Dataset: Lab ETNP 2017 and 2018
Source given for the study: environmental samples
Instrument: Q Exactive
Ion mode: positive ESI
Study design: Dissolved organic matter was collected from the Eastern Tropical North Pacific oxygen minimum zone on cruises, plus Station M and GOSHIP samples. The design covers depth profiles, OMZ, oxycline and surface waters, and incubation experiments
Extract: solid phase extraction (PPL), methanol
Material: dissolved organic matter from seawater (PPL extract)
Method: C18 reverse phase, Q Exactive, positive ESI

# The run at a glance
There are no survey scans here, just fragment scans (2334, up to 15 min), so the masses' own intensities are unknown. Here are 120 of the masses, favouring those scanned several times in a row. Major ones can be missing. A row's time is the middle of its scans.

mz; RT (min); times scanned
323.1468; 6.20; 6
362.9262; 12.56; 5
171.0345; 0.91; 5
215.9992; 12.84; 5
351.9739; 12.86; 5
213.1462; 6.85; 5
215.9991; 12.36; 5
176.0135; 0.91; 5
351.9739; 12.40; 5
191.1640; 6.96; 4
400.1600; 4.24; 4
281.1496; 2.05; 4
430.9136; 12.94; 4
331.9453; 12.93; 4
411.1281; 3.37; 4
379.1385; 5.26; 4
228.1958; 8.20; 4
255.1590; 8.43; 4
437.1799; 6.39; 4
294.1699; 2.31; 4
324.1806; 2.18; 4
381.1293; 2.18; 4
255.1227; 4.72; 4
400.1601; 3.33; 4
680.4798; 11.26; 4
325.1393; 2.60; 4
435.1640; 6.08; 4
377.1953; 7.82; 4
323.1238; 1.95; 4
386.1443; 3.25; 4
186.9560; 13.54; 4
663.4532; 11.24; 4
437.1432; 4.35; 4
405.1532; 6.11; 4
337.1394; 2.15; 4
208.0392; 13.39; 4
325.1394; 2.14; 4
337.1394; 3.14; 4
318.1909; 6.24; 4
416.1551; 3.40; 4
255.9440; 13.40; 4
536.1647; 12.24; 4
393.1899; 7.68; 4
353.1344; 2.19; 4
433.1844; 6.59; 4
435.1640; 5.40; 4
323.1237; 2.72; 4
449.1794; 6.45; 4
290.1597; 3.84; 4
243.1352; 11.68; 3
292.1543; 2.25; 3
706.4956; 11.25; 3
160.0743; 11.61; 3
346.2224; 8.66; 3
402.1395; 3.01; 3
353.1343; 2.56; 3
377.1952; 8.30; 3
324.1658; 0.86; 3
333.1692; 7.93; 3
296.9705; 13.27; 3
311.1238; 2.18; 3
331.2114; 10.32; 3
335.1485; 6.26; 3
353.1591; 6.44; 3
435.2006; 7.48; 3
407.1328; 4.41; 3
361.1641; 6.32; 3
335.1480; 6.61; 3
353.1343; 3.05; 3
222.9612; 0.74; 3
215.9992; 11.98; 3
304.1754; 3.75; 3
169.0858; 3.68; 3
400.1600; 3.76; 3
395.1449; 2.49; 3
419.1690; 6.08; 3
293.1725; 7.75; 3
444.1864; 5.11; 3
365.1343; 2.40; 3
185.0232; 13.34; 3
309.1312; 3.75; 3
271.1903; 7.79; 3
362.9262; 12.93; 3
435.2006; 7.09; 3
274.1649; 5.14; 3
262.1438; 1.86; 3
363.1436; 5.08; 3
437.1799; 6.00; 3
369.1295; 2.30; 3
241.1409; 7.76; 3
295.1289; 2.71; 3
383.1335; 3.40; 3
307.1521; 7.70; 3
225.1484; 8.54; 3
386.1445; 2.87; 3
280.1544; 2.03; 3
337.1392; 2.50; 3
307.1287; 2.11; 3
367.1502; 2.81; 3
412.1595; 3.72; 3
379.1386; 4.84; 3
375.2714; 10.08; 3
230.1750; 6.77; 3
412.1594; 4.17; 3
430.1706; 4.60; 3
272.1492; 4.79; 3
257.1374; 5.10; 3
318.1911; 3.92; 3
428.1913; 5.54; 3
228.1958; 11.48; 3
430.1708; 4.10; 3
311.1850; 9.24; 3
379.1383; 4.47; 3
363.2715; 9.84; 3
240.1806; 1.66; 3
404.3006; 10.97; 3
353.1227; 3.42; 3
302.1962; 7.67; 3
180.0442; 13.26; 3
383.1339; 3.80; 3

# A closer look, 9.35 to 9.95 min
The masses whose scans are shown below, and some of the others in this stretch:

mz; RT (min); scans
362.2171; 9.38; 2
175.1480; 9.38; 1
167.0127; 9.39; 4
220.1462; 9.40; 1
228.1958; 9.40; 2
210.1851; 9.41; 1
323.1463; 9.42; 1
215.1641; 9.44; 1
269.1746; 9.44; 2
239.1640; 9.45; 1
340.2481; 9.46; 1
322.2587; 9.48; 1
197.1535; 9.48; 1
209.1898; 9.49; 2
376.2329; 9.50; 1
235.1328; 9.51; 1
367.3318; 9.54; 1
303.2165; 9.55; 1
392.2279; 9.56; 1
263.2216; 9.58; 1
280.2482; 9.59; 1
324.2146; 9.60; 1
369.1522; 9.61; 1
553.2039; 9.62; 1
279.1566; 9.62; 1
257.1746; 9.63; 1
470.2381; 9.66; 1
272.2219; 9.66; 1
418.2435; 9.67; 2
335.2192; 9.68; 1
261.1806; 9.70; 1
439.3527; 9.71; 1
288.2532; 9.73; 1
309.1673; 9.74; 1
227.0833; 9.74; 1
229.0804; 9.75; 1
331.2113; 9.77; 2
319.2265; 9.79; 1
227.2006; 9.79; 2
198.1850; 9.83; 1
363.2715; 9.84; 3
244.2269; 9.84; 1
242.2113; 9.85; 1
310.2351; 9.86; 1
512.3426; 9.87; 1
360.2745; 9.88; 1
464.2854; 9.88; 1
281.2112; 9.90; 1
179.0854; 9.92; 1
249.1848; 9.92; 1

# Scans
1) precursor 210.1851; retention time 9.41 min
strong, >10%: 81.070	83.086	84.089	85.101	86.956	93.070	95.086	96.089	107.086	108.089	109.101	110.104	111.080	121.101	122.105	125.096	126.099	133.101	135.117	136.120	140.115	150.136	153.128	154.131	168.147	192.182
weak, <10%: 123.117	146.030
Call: By mass alone: 153.128 C10H17O+, 135.117 C10H15+, 125.096 C8H13O+, 123.117 C9H15+, 121.101 C9H13+, 111.080 C7H11O+, 109.101 C8H13+, 107.086 C8H11+, 95.086 C7H11+, 93.070 C7H9+, 85.101 C6H13+, 83.086 C6H11+, 81.070 C6H9+.

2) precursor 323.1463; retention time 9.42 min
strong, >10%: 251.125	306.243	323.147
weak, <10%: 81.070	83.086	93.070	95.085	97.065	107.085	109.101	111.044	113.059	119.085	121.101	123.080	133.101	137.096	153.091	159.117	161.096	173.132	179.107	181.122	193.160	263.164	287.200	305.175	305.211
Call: Best ion formula, uncertain: C15H24NaO6+.
Annotated peaks:
81.070: C6H9+
83.086: C6H11+
93.070: C7H9+
95.085: C7H11+
97.065: C6H9O+
107.085: C8H11+
109.101: C8H13+
111.044: C6H7O2+
113.059: C6H9O2+
119.085: C9H11+
121.101: C9H13+
123.080: C8H11O+
133.101: C10H13+
137.096: C9H13O+
153.091: C9H13O2+
159.117: C12H15+
161.096: C11H13O+
173.132: C13H17+
179.107: C11H15O2+
181.122: C11H17O2+
193.160: C13H21O+
251.125: C12H20NaO4+
323.147: precursor

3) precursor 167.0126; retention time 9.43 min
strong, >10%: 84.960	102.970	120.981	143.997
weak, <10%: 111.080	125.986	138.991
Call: Likely inorganic or metal-containing ion.

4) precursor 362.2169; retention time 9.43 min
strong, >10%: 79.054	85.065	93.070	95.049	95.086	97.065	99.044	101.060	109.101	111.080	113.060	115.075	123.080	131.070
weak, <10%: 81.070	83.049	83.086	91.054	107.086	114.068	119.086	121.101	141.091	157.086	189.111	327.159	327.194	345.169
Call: Ion C17H32NO7+, likely [M+NH4]+ of C17H28O7; structure open.
Annotated peaks:
79.054: C6H7+
81.070: C6H9+
83.049: C5H7O+
83.086: C6H11+
85.065: C5H9O+
91.054: C7H7+
93.070: C7H9+
95.049: C6H7O+
95.086: C7H11+
97.065: C6H9O+
99.044: C5H7O2+
101.060: C5H9O2+
107.086: C8H11+
109.101: C8H13+
111.080: C7H11O+
113.060: C6H9O2+
115.075: C6H11O2+
119.086: C9H11+
121.101: C9H13+
123.080: C8H11O+
131.070: C6H11O3+
141.091: C8H13O2+
157.086: C8H13O3+

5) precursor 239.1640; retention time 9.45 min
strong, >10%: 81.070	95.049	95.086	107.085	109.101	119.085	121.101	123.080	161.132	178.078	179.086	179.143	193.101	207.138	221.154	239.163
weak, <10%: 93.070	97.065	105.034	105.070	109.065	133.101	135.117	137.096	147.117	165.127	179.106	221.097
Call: Ion formula C14H23O3+; adduct and structure open.
Annotated peaks:
81.070: C6H9+
93.070: C7H9+
95.049: C6H7O+
95.086: C7H11+
97.065: C6H9O+
105.034: C7H5O+
105.070: C8H9+
107.085: C8H11+
109.065: C7H9O+
109.101: C8H13+
119.085: C9H11+
121.101: C9H13+
123.080: C8H11O+
133.101: C10H13+
135.117: C10H15+
137.096: C9H13O+
147.117: C11H15+
161.132: C12H17+
165.127: C11H17O+
179.106: C11H15O2+
179.143: C12H19O+
207.138: C13H19O2+
221.154: C14H21O2+
239.163: precursor

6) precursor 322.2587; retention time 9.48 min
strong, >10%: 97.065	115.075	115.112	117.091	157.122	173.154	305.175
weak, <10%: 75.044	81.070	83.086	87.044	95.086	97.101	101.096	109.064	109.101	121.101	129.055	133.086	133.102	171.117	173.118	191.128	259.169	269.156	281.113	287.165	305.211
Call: Ion C16H36NO5+, likely [M+NH4]+ of C16H32O5; structure open.
Annotated peaks:
75.044: C3H7O2+
81.070: C6H9+
95.086: C7H11+
97.065: C6H9O+
97.101: C7H13+
101.096: C6H13O+
109.101: C8H13+
115.075: C6H11O2+
115.112: C7H15O+
117.091: C6H13O2+
129.055: C6H9O3+
133.102: C10H13+
157.122: C9H17O2+
171.117: C13H15+
173.118: C9H17O3+
173.154: C10H21O2+
191.128: C9H19O4+

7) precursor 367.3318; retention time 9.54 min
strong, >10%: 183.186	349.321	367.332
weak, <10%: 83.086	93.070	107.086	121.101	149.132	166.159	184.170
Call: [M+H]+ of C22H42N2O2, probably 1,13-diazacyclotetracosane-2,14-dione, O=C1CCCCCCCCCCNC(=O)CCCCCCCCCCN1. Likely class: Lactams.
Structure candidates for C22H42N2O2 [M+H]+, most likely first:
1,13-diazacyclotetracosane-2,14-dione, O=C1CCCCCCCCCCNC(=O)CCCCCCCCCCN1: 77%
something else: 23%
Annotated peaks:
149.132: C11H17+
166.159: C11H20N+
183.186: C11H23N2+
184.170: C11H22NO+
349.321: C22H41N2O+
367.332: precursor

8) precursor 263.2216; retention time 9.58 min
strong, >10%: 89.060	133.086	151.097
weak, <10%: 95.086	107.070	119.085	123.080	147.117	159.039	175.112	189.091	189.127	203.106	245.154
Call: Tentatively 2-[2-(2-octoxyethoxy)ethoxy]ethanol, CCCCCCCCOCCOCCOCCO or a related isomer (C14H30O4, [M+H]+). Likely class: Organooxygen compounds.
Structure candidates for C14H30O4 [M+H]+, most likely first:
2-[2-(2-octoxyethoxy)ethoxy]ethanol, CCCCCCCCOCCOCCOCCO: 20%
something else: 80%
Annotated peaks:
107.070: C4H11O3+
151.097: C6H15O4+

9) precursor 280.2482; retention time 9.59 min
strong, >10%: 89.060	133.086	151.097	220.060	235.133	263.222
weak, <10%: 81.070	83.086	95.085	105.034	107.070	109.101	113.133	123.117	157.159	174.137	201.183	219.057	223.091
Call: Comes out with scan 8, and together they fit one molecule, C14H30O4, as [M+H]+ there and [M+NH4]+ here. Tentatively 2-[2-(2-octoxyethoxy)ethoxy]ethanol, CCCCCCCCOCCOCCOCCO or a related isomer (C14H30O4, [M+NH4]+). Likely class: Organooxygen compounds.
Structure candidates for C14H30O4 [M+NH4]+, most likely first:
2-[2-(2-octoxyethoxy)ethoxy]ethanol, CCCCCCCCOCCOCCOCCO: 43%
something else: 57%
Annotated peaks:
107.070: C4H11O3+
151.097: C6H15O4+
263.222: C14H31O4+

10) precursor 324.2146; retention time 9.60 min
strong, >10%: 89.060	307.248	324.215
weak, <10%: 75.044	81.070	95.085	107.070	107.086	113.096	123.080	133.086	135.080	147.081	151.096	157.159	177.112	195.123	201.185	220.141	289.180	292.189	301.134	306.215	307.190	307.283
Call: Ion formula C16H31NNaO4+; adduct and structure open. This ion alone may not settle the call.
Annotated peaks:
95.085: C7H11+
107.070: C4H11O3+
151.096: C6H15O4+
201.185: C12H25O2+
292.189: C15H27NNaO3+
324.215: precursor

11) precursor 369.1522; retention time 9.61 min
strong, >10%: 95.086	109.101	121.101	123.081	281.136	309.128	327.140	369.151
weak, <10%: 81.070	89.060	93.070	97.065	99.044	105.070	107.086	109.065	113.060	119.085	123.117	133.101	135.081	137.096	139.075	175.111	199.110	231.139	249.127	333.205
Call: Ion C16H26NaO8+, likely [M+Na]+ of C16H26O8; structure open.
Annotated peaks:
81.070: C6H9+
89.060: C4H9O2+
93.070: C7H9+
95.086: C7H11+
97.065: C6H9O+
99.044: C5H7O2+
105.070: C8H9+
107.086: C8H11+
109.065: C7H9O+
109.101: C8H13+
113.060: C6H9O2+
119.085: C9H11+
121.101: C9H13+
123.081: C8H11O+
123.117: C9H15+
133.101: C10H13+
135.081: C9H11O+
137.096: C9H13O+
139.075: C8H11O2+
175.111: C12H15O+
231.139: C15H19O2+
281.136: C13H22NaO5+
369.151: precursor

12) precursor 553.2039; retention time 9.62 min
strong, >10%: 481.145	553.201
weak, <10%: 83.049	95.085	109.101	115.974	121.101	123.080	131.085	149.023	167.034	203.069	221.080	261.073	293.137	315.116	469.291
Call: By mass alone: 123.080 C8H11O+, 121.101 C9H13+, 109.101 C8H13+, 95.085 C7H11+, 83.049 C5H7O+.

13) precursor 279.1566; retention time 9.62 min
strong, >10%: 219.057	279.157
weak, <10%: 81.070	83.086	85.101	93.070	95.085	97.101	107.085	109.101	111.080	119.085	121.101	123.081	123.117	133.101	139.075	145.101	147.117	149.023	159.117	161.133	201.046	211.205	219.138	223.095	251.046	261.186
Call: Best ion formula, uncertain: C14H24NaO4+.

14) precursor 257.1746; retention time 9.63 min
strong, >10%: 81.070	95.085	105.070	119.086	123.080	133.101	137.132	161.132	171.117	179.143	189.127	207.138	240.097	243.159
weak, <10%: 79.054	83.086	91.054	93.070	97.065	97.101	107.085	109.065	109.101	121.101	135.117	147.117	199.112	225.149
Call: Tentatively the lipid FA 13:2;O2 methyl ester (C14H24O4, [M+H]+).
Annotated peaks:
79.054: C6H7+
81.070: C6H9+
83.086: C6H11+
91.054: C7H7+
93.070: C7H9+
95.085: C7H11+
97.065: C6H9O+
97.101: C7H13+
105.070: C8H9+
107.085: C8H11+
109.065: C7H9O+
109.101: C8H13+
119.086: C9H11+
121.101: C9H13+
123.080: C8H11O+
133.101: C10H13+
135.117: C10H15+
137.132: C10H17+
147.117: C11H15+
161.132: C12H17+
171.117: C13H15+
179.143: C12H19O+
189.127: C13H17O+
207.138: C13H19O2+
225.149: C13H21O3+
243.159: C13H23O4+

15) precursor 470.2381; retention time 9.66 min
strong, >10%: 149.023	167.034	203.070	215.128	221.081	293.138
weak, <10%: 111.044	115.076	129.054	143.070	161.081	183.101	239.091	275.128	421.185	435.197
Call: Formula candidates: C23H36NO9+ 0.82. Top candidate: [M+NH4]+ of C23H32O9. Under C23H36NO9+: fragments: 293.138 C16H21O5+, 275.128 C16H19O4+, 239.091 C12H15O5+, 221.081 C12H13O4+, 215.128 C11H19O4+, 203.070 C12H11O3+, 167.034 C8H7O4+, 161.081 C7H13O4+, 149.023 C8H5O3+, 143.070 C7H11O3+, 129.054 C6H9O3+, 111.044 C6H7O2+.

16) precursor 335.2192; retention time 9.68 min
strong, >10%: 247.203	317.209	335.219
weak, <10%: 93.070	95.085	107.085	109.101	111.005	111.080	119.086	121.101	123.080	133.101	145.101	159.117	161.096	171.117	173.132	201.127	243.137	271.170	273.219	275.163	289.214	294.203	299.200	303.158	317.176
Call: Ion C18H32NaO4+, likely [M+Na]+ of C18H32O4; structure open.
Annotated peaks:
93.070: C7H9+
95.085: C7H11+
107.085: C8H11+
109.101: C8H13+
111.005: C3H4NaO3+
111.080: C7H11O+
119.086: C9H11+
121.101: C9H13+
123.080: C8H11O+
133.101: C10H13+
145.101: C11H13+
159.117: C12H15+
161.096: C11H13O+
171.117: C13H15+
173.132: C13H17+
247.203: C15H28NaO+
273.219: C17H30NaO+
289.214: C17H30NaO2+
317.209: C18H30NaO3+
335.219: precursor

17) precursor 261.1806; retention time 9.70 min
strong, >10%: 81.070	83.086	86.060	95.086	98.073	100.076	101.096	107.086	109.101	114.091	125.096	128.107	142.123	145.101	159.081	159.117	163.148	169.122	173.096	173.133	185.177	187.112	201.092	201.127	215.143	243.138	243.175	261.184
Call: Formula candidates: C12H25N2O4+ 0.24. By mass alone: 169.122 C10H17O2+, 163.148 C12H19+, 142.123 C8H16NO+, 128.107 C7H14NO+, 125.096 C8H13O+, 114.091 C6H12NO+, 109.101 C8H13+, 107.086 C8H11+, 101.096 C6H13O+, 100.076 C5H10NO+, 95.086 C7H11+, 86.060 C4H8NO+, 83.086 C6H11+, 81.070 C6H9+.

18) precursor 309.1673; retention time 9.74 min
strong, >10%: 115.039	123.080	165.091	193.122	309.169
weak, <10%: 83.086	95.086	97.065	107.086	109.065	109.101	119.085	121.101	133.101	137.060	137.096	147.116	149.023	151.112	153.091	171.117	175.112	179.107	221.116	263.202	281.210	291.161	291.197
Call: Ion C15H26NaO5+, likely [M+Na]+ of C15H26O5; structure open. This ion alone may not settle the call.
Annotated peaks:
83.086: C6H11+
95.086: C7H11+
97.065: C6H9O+
107.086: C8H11+
109.065: C7H9O+
109.101: C8H13+
115.039: C5H7O3+
119.085: C9H11+
121.101: C9H13+
123.080: C8H11O+
133.101: C10H13+
137.060: C8H9O2+
137.096: C9H13O+
147.116: C11H15+
151.112: C10H15O+
153.091: C9H13O2+
165.091: C10H13O2+
171.117: C13H15+
175.112: C12H15O+
179.107: C11H15O2+
193.122: C12H17O2+
221.116: C13H17O3+
309.169: precursor

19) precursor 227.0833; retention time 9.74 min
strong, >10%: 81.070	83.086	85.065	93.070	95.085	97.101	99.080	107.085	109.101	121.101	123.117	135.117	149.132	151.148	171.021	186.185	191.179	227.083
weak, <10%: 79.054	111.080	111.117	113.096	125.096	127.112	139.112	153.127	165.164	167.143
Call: Neutral losses: C4H8 to 171.021. By mass alone: 139.112 C9H15O+, 135.117 C10H15+, 127.112 C8H15O+, 125.096 C8H13O+, 123.117 C9H15+, 121.101 C9H13+, 111.117 C8H15+, 109.101 C8H13+, 107.085 C8H11+, 99.080 C6H11O+, 97.101 C7H13+, 95.085 C7H11+, 93.070 C7H9+, 85.065 C5H9O+, 83.086 C6H11+, 81.070 C6H9+.

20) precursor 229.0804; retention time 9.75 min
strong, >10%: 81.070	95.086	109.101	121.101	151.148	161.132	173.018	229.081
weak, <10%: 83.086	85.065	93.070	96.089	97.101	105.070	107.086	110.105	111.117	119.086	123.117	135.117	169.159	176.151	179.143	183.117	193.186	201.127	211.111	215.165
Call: Neutral losses: C4H8 to 173.018. By mass alone: 85.065 C5H9O+.

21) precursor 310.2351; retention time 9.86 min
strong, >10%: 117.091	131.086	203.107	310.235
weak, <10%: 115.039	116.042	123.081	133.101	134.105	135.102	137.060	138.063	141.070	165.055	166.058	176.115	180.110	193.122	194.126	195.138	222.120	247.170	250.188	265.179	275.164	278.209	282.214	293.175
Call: Ion C16H33NNaO3+, likely [M+Na]+ of C16H33NO3; structure open. Likely class: Fatty Acyls. This ion alone may not settle the call.
Annotated peaks:
115.039: C5H7O3+
117.091: C6H13O2+
131.086: C10H11+
133.101: C10H13+
135.102: C6H15O3+
310.235: precursor

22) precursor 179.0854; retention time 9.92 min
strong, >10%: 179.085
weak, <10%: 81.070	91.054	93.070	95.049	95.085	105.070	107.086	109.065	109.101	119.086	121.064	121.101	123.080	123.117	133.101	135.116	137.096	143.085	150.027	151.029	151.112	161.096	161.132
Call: No annotation.

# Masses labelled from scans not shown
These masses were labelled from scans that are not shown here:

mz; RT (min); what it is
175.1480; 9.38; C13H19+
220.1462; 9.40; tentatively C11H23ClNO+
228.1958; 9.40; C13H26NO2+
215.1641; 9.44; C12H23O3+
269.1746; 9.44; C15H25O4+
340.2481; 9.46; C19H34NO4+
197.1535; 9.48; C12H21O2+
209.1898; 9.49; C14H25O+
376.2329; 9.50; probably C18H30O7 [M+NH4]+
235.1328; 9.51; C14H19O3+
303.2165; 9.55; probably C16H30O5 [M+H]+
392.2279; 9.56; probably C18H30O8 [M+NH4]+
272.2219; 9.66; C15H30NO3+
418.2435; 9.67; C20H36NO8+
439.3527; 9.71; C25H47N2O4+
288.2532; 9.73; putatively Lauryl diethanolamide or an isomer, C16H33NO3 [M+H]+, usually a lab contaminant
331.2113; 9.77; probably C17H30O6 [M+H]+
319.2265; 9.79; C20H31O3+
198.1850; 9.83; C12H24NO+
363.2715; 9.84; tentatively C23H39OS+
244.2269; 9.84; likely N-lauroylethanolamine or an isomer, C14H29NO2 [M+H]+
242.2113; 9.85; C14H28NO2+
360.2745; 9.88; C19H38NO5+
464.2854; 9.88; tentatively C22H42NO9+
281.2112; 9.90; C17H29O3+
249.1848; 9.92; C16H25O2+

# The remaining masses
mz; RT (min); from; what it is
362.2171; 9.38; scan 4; probably C17H28O7 [M+NH4]+
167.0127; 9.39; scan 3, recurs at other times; probably an inorganic or metal-containing ion (perhaps background, or a peak's tail)
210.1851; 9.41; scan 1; unassigned
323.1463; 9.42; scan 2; tentatively C15H24NaO6+
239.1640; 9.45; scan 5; C14H23O3+
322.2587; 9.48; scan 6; probably C16H32O5 [M+NH4]+
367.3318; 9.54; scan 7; likely 1,13-diazacyclotetracosane-2,14-dione, C22H42N2O2 [M+H]+, usually a lab contaminant
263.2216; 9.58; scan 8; tentatively 2-[2-(2-octoxyethoxy)ethoxy]ethanol or an isomer, C14H30O4 [M+H]+, usually a lab contaminant
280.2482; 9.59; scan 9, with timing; probably [M+NH4]+ of the molecule that gives 263.2216 (tentatively 2-[2-(2-octoxyethoxy)ethoxy]ethanol or an isomer), usually a lab contaminant
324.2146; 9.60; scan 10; probably C16H31NNaO4+
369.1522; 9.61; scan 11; probably C16H26O8 [M+Na]+
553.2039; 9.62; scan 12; unassigned
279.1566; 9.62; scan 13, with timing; probably [M+Na]+ of the molecule that gives 257.1746 (tentatively FA 13:2;O2 methyl ester)
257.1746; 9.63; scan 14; tentatively FA 13:2;O2 methyl ester, C14H24O4 [M+H]+
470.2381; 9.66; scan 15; unassigned
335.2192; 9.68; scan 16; probably C18H32O4 [M+Na]+
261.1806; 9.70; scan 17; unassigned
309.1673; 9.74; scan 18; probably C15H26O5 [M+Na]+
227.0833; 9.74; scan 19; unassigned
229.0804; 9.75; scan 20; unassigned
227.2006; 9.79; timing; probably [M+H-NH3]+ of the molecule that gives 244.2269 (likely N-lauroylethanolamine or an isomer)
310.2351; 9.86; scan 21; probably C16H33NO3 [M+Na]+
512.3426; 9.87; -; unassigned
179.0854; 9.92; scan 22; unassigned

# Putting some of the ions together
- At 9.58 min, 2 masses probably come from one molecule, tentatively 2-[2-(2-octoxyethoxy)ethoxy]ethanol or an isomer (C14H30O4), usually a lab contaminant: 263.2216 [M+H]+ and 280.2482 [M+NH4]+.
- At 9.63 min, 2 masses probably come from one molecule, tentatively FA 13:2;O2 methyl ester (C14H24O4): 257.1746 [M+H]+ and 279.1566 [M+Na]+.
- At 9.84 min, 2 masses probably come from one molecule, likely N-lauroylethanolamine or an isomer (C14H29NO2): 244.2269 [M+H]+ and 227.2006 [M+H-NH3]+.